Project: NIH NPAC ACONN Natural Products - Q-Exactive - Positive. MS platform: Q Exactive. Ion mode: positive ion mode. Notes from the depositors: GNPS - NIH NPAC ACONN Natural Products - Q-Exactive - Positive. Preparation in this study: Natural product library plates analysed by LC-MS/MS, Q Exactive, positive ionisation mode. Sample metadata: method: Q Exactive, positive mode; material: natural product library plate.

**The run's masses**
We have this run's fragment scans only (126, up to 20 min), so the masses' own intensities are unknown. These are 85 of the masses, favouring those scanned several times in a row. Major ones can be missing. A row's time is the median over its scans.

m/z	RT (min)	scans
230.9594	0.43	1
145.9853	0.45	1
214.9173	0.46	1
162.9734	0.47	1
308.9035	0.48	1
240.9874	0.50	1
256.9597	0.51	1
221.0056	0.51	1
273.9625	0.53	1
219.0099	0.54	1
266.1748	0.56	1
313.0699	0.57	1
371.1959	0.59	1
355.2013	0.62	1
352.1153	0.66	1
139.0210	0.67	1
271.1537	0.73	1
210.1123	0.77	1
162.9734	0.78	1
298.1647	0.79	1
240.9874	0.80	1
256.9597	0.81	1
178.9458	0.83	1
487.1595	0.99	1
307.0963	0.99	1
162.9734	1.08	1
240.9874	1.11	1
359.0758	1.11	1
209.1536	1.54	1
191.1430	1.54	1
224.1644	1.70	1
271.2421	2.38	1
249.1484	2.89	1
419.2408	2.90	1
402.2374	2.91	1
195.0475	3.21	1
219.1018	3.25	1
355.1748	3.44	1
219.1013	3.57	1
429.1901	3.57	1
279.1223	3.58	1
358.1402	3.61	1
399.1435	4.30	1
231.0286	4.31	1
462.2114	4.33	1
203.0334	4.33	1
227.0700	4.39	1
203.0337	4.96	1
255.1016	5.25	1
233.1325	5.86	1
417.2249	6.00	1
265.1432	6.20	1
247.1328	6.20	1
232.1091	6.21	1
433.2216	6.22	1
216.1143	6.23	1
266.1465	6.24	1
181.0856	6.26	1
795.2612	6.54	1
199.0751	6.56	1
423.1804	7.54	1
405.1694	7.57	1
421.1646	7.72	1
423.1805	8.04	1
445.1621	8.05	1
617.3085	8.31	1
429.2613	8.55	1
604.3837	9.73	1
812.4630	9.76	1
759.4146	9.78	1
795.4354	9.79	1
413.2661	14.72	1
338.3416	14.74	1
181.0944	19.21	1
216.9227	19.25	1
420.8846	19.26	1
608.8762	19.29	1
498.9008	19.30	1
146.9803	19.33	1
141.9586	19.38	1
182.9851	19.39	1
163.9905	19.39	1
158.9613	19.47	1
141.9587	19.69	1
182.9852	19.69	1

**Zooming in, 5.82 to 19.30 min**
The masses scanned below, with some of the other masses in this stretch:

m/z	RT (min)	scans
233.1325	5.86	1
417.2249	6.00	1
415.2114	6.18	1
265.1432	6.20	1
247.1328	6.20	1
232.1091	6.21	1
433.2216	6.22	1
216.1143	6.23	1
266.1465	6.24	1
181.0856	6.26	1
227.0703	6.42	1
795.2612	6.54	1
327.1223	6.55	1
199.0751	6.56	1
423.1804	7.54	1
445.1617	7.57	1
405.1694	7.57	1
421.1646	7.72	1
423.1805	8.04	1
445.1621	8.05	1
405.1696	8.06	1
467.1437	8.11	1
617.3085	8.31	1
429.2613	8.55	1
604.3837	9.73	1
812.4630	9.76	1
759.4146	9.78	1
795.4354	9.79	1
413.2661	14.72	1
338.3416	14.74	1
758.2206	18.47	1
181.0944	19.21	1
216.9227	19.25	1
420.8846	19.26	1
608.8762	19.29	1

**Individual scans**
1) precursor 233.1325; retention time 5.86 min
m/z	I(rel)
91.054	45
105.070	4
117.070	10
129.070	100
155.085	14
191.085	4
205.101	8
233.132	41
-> Composition C18H17+; not identified further. (p = 1.00).
Fragment ions: 233.132 = C18H17+ (precursor); 205.101 = C16H13+; 155.085 = C12H11+; 129.070 = C10H9+; 117.070 = C9H9+; 105.070 = C8H9+; 91.054 = C7H7+

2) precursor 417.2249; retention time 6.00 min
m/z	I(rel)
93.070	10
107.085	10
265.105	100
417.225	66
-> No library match. Ranked ion formulas (unconfirmed): C22H34NaO6+ 0.14. Low-mass fragments fit 107.085 C8H11+, 93.070 C7H9+.

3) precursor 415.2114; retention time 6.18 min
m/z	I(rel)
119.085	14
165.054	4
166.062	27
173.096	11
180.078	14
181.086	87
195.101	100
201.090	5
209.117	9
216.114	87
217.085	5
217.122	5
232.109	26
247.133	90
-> [M+H-H2O]+ of 3,4-dimethyl-2,5-bis(3,4,5-trimethoxyphenyl)oxolane (C24H32O7); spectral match. COc1cc(C2OC(c3cc(OC)c(OC)c(OC)c3)C(C)C2C)cc(OC)c1OC.
Fragment ions: 247.133 = C15H19O3+; 232.109 = C14H16O3+•; 217.122 = C14H17O2+; 217.085 = C13H13O3+; 216.114 = C14H16O2+•; 209.117 = C12H17O3+; 201.090 = C13H13O2+; 195.101 = C11H15O3+; 181.086 = C10H13O3+; 180.078 = C10H12O3+•; 173.096 = C12H13O+; 166.062 = C9H10O3+•; 165.054 = C9H9O3+; 119.085 = C9H11+

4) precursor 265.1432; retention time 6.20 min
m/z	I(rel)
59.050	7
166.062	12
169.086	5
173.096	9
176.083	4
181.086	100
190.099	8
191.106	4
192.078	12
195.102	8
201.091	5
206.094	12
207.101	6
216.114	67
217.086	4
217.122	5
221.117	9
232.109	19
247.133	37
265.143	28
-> Composition C15H21O4+; not identified further. (p = 0.99).
Fragment ions: 265.143 = C15H21O4+ (precursor); 247.133 = C15H19O3+; 232.109 = C14H16O3+•; 221.117 = C13H17O3+; 217.122 = C14H17O2+; 217.086 = C13H13O3+; 216.114 = C14H16O2+•; 207.101 = C12H15O3+; 206.094 = C12H14O3+•; 201.091 = C13H13O2+; 195.102 = C11H15O3+; 192.078 = C11H12O3+•; 191.106 = C12H15O2+; 181.086 = C10H13O3+; 173.096 = C12H13O+; 169.086 = C9H13O3+; 166.062 = C9H10O3+•; 59.050 = C3H7O+

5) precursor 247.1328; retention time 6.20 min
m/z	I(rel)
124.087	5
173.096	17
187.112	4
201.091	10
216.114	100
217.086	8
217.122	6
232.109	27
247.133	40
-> Composition C15H19O3+; not identified further. (p = 1.00).
Fragment ions: 247.133 = C15H19O3+ (precursor); 232.109 = C14H16O3+•; 217.122 = C14H17O2+; 217.086 = C13H13O3+; 216.114 = C14H16O2+•; 201.091 = C13H13O2+; 173.096 = C12H13O+

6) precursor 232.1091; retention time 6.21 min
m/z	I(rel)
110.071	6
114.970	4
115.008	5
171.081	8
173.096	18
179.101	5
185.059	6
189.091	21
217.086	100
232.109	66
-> Likely calcium adduct ion: CaC8H20N2O3+. (p = 0.70)

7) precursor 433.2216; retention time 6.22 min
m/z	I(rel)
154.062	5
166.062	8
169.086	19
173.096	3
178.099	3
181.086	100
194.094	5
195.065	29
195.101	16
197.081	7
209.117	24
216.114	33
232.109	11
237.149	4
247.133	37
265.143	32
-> Elutes with scan 3, and the two masses fit one molecule, C24H32O7, as [M+H-H2O]+ there and [M+H]+ here. Level 2: 3,4-dimethyl-2,5-bis(3,4,5-trimethoxyphenyl)oxolane | C24H32O7 | [M+H]+ | COc1cc(C2OC(c3cc(OC)c(OC)c(OC)c3)C(C)C2C)cc(OC)c1OC Isomers are not excluded.
Fragment ions: 265.143 = C15H21O4+; 247.133 = C15H19O3+; 237.149 = C14H21O3+; 232.109 = C14H16O3+•; 216.114 = C14H16O2+•; 209.117 = C12H17O3+; 197.081 = C10H13O4+; 195.101 = C11H15O3+; 195.065 = C10H11O4+; 181.086 = C10H13O3+; 173.096 = C12H13O+; 169.086 = C9H13O3+

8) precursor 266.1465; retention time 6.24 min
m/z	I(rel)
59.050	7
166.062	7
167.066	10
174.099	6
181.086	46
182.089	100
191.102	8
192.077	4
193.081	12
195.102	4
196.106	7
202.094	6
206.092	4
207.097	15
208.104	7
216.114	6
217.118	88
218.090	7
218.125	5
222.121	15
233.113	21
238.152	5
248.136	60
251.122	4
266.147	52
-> Composition C15H21O4+; not identified further. The selected precursor is its M+1 isotope peak.

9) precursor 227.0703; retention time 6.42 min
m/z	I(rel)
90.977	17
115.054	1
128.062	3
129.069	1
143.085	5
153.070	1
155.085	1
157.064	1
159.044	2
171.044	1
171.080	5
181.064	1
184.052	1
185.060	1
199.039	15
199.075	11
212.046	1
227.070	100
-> Composition C14H11O3+; not identified further. (p = 0.99).
Chance of each structure: 8-(2-hydroxypropan-2-yl)furo[2,3-h]chromen-2-one, CC(C)(O)c1cc2c(ccc3ccc(=O)oc32)o1 as [M+H-H2O]+ (0.04); 9-prop-2-enylfuro[3,2-g]chromen-7-one, C=CCc1c2occc2cc2ccc(=O)oc12 as [M+H]+ (0.04); Oroselone, C=C(C)c1cc2c(ccc3ccc(=O)oc32)o1 as [M+H]+ (0.03); not listed (0.89)
Fragment ions: 227.070 = C14H11O3+ (precursor); 199.075 = C13H11O2+; 199.039 = C12H7O3+; 185.060 = C12H9O2+; 181.064 = C13H9O+; 171.080 = C12H11O+; 171.044 = C11H7O2+; 159.044 = C10H7O2+; 155.085 = C12H11+; 153.070 = C12H9+; 143.085 = C11H11+; 128.062 = C10H8+•; 115.054 = C9H7+

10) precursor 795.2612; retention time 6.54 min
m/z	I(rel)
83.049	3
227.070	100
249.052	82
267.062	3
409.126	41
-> Composition C42H44NaO14+; not identified further. (p = 0.99).
Chance of each structure for C21H22O7 [2M+Na]+: Peucenidin, CC(=O)OC1c2c(ccc3ccc(=O)oc23)OC1C(C)(C)OC(=O)C=C(C)C (0.11); Edultin, CC=C(C)C(=O)OC1c2c(ccc3ccc(=O)oc23)OC1C(C)(C)OC(C)=O (0.04); CC=C(C)C(=O)OC1c2cc3ccc(=O)oc3cc2OC1C(C)(C)OC(C)=O (0.03); not listed (0.82)
Fragment ions: 409.126 = C21H22NaO7+; 249.052 = C14H10NaO3+; 227.070 = C14H11O3+

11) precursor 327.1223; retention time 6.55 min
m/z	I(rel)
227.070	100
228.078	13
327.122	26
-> Composition C19H19O5+; not identified further. (p = 1.00).
Fragment ions: 327.122 = C19H19O5+ (precursor); 228.078 = C14H12O3+•; 227.070 = C14H11O3+

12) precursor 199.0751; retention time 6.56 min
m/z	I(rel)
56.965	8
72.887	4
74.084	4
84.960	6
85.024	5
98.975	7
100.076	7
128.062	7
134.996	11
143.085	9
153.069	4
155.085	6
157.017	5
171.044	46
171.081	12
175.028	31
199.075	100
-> Tentative composition C13H11O2+.

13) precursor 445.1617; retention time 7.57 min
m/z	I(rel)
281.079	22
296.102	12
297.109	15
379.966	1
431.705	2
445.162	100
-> [M+Na]+ of C25H26O6; probably CC1Oc2c(c(O)c3c(c2C(CC(=O)O)c2ccccc2)OC(C)(C)C=C3)C(=O)C1C or a near isomer. (p = 0.72).
Chance of each structure for C25H26O6 [M+Na]+: CC1Oc2c(c(O)c3c(c2C(CC(=O)O)c2ccccc2)OC(C)(C)C=C3)C(=O)C1C (0.24); CC1Oc2c3c(c(C(CC(=O)O)c4ccccc4)c(O)c2C(=O)C1C)OC(C)(C)C=C3 (0.11); not listed (0.65)
Fragment ions: 445.162 = C25H26NaO6+ (precursor); 297.109 = C16H18NaO4+; 296.102 = C16H17NaO4+•; 281.079 = C15H14NaO4+

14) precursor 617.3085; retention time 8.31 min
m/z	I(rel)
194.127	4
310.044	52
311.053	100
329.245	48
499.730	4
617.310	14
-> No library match. Ranked ion formulas (unconfirmed): C35H46NaO8+ 0.48.

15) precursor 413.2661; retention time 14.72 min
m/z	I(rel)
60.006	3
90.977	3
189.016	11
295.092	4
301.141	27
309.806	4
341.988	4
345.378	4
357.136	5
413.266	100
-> Tentatively Dioctyl Phthalate, CCCCCCCCOC(=O)c1ccccc1C(=O)OCCCCCCCC or a related isomer (C24H38O4, [M+Na]+). (p = 0.55).
Fragment ions: 413.266 = C24H38NaO4+ (precursor); 301.141 = C16H22NaO4+; 189.016 = C8H6NaO4+

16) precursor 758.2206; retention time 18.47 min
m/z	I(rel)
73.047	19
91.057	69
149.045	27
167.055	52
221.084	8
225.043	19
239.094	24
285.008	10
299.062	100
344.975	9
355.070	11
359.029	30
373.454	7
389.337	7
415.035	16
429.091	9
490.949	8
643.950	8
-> Reads as siloxane background ion. (p = 0.95)

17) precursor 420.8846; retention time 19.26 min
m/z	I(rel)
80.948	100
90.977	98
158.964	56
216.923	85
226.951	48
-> Reads as inorganic or metal-containing ion. (p = 0.80)

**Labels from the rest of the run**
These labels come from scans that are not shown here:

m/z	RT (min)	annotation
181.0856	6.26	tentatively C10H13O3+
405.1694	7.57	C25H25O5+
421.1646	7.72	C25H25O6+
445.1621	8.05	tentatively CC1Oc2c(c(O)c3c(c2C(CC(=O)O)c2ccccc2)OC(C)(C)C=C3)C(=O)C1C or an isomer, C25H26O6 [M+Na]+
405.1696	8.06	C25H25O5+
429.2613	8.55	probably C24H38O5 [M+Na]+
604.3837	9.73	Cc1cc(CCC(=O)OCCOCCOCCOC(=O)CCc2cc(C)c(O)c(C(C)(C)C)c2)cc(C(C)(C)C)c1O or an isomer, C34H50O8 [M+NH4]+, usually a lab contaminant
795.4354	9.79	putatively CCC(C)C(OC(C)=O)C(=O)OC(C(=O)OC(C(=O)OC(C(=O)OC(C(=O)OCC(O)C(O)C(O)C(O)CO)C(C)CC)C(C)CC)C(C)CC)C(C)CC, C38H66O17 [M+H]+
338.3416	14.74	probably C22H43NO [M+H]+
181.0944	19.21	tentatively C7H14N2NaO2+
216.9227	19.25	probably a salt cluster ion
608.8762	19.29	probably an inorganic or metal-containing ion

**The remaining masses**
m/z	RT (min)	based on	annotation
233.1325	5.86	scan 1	C18H17+
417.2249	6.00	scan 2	unknown
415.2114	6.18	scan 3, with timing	probably [M+H-H2O]+ of the molecule that gives 433.2216 (C24H32O7)
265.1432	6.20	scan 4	C15H21O4+
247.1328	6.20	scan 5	C15H19O3+
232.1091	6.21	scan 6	probably a calcium adduct ion
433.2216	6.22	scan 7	putatively 3,4-dimethyl-2,5-bis(3,4,5-trimethoxyphenyl)oxolane, C24H32O7 [M+H]+
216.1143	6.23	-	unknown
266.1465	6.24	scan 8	perhaps an isotope peak of C15H21O4+
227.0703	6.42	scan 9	C14H11O3+
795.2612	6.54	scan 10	C42H44NaO14+
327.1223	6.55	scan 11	C19H19O5+
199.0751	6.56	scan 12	tentatively C13H11O2+
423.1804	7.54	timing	probably [M+H]+ of the molecule that gives 445.1617 (C25H26O6)
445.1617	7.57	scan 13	likely CC1Oc2c(c(O)c3c(c2C(CC(=O)O)c2ccccc2)OC(C)(C)C=C3)C(=O)C1C or an isomer, C25H26O6 [M+Na]+
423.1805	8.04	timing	probably [M+H]+ of the molecule that gives 445.1621 (C25H26O6)
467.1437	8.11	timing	probably [M+2Na-H]+ of the molecule that gives 445.1621 (C25H26O6)
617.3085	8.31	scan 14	unknown
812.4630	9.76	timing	probably [M+NH4]+ of the molecule that gives 795.4354 (C38H66O17)
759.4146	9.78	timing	probably [M+H-2H2O]+ of the molecule that gives 795.4354 (C38H66O17)
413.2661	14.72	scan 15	tentatively Dioctyl Phthalate or an isomer, C24H38O4 [M+Na]+, usually a lab contaminant
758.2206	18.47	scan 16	probably a siloxane background ion
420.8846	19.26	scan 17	probably an inorganic or metal-containing ion

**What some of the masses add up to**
- At 6.22 min, 2 masses probably come from one molecule, putatively 3,4-dimethyl-2,5-bis(3,4,5-trimethoxyphenyl)oxolane (C24H32O7): 433.2216 [M+H]+ and 415.2114 [M+H-H2O]+.
- At 7.57 min, 2 masses probably come from one molecule, likely CC1Oc2c(c(O)c3c(c2C(CC(=O)O)c2ccccc2)OC(C)(C)C=C3)C(=O)C1C or an isomer (C25H26O6): 445.1617 [M+Na]+ and 423.1804 [M+H]+.
- At 8.05 min, 3 masses probably come from one molecule, tentatively CC1Oc2c(c(O)c3c(c2C(CC(=O)O)c2ccccc2)OC(C)(C)C=C3)C(=O)C1C or an isomer (C25H26O6): 445.1621 [M+Na]+, 423.1805 [M+H]+ and 467.1437 [M+2Na-H]+.
- At 9.79 min, 3 masses probably come from one molecule, putatively CCC(C)C(OC(C)=O)C(=O)OC(C(=O)OC(C(=O)OC(C(=O)OC(C(=O)OCC(O)C(O)C(O)C(O)CO)C(C)CC)C(C)CC)C(C)CC)C(C)CC (C38H66O17): 795.4354 [M+H]+, 812.4630 [M+NH4]+ and 759.4146 [M+H-2H2O]+.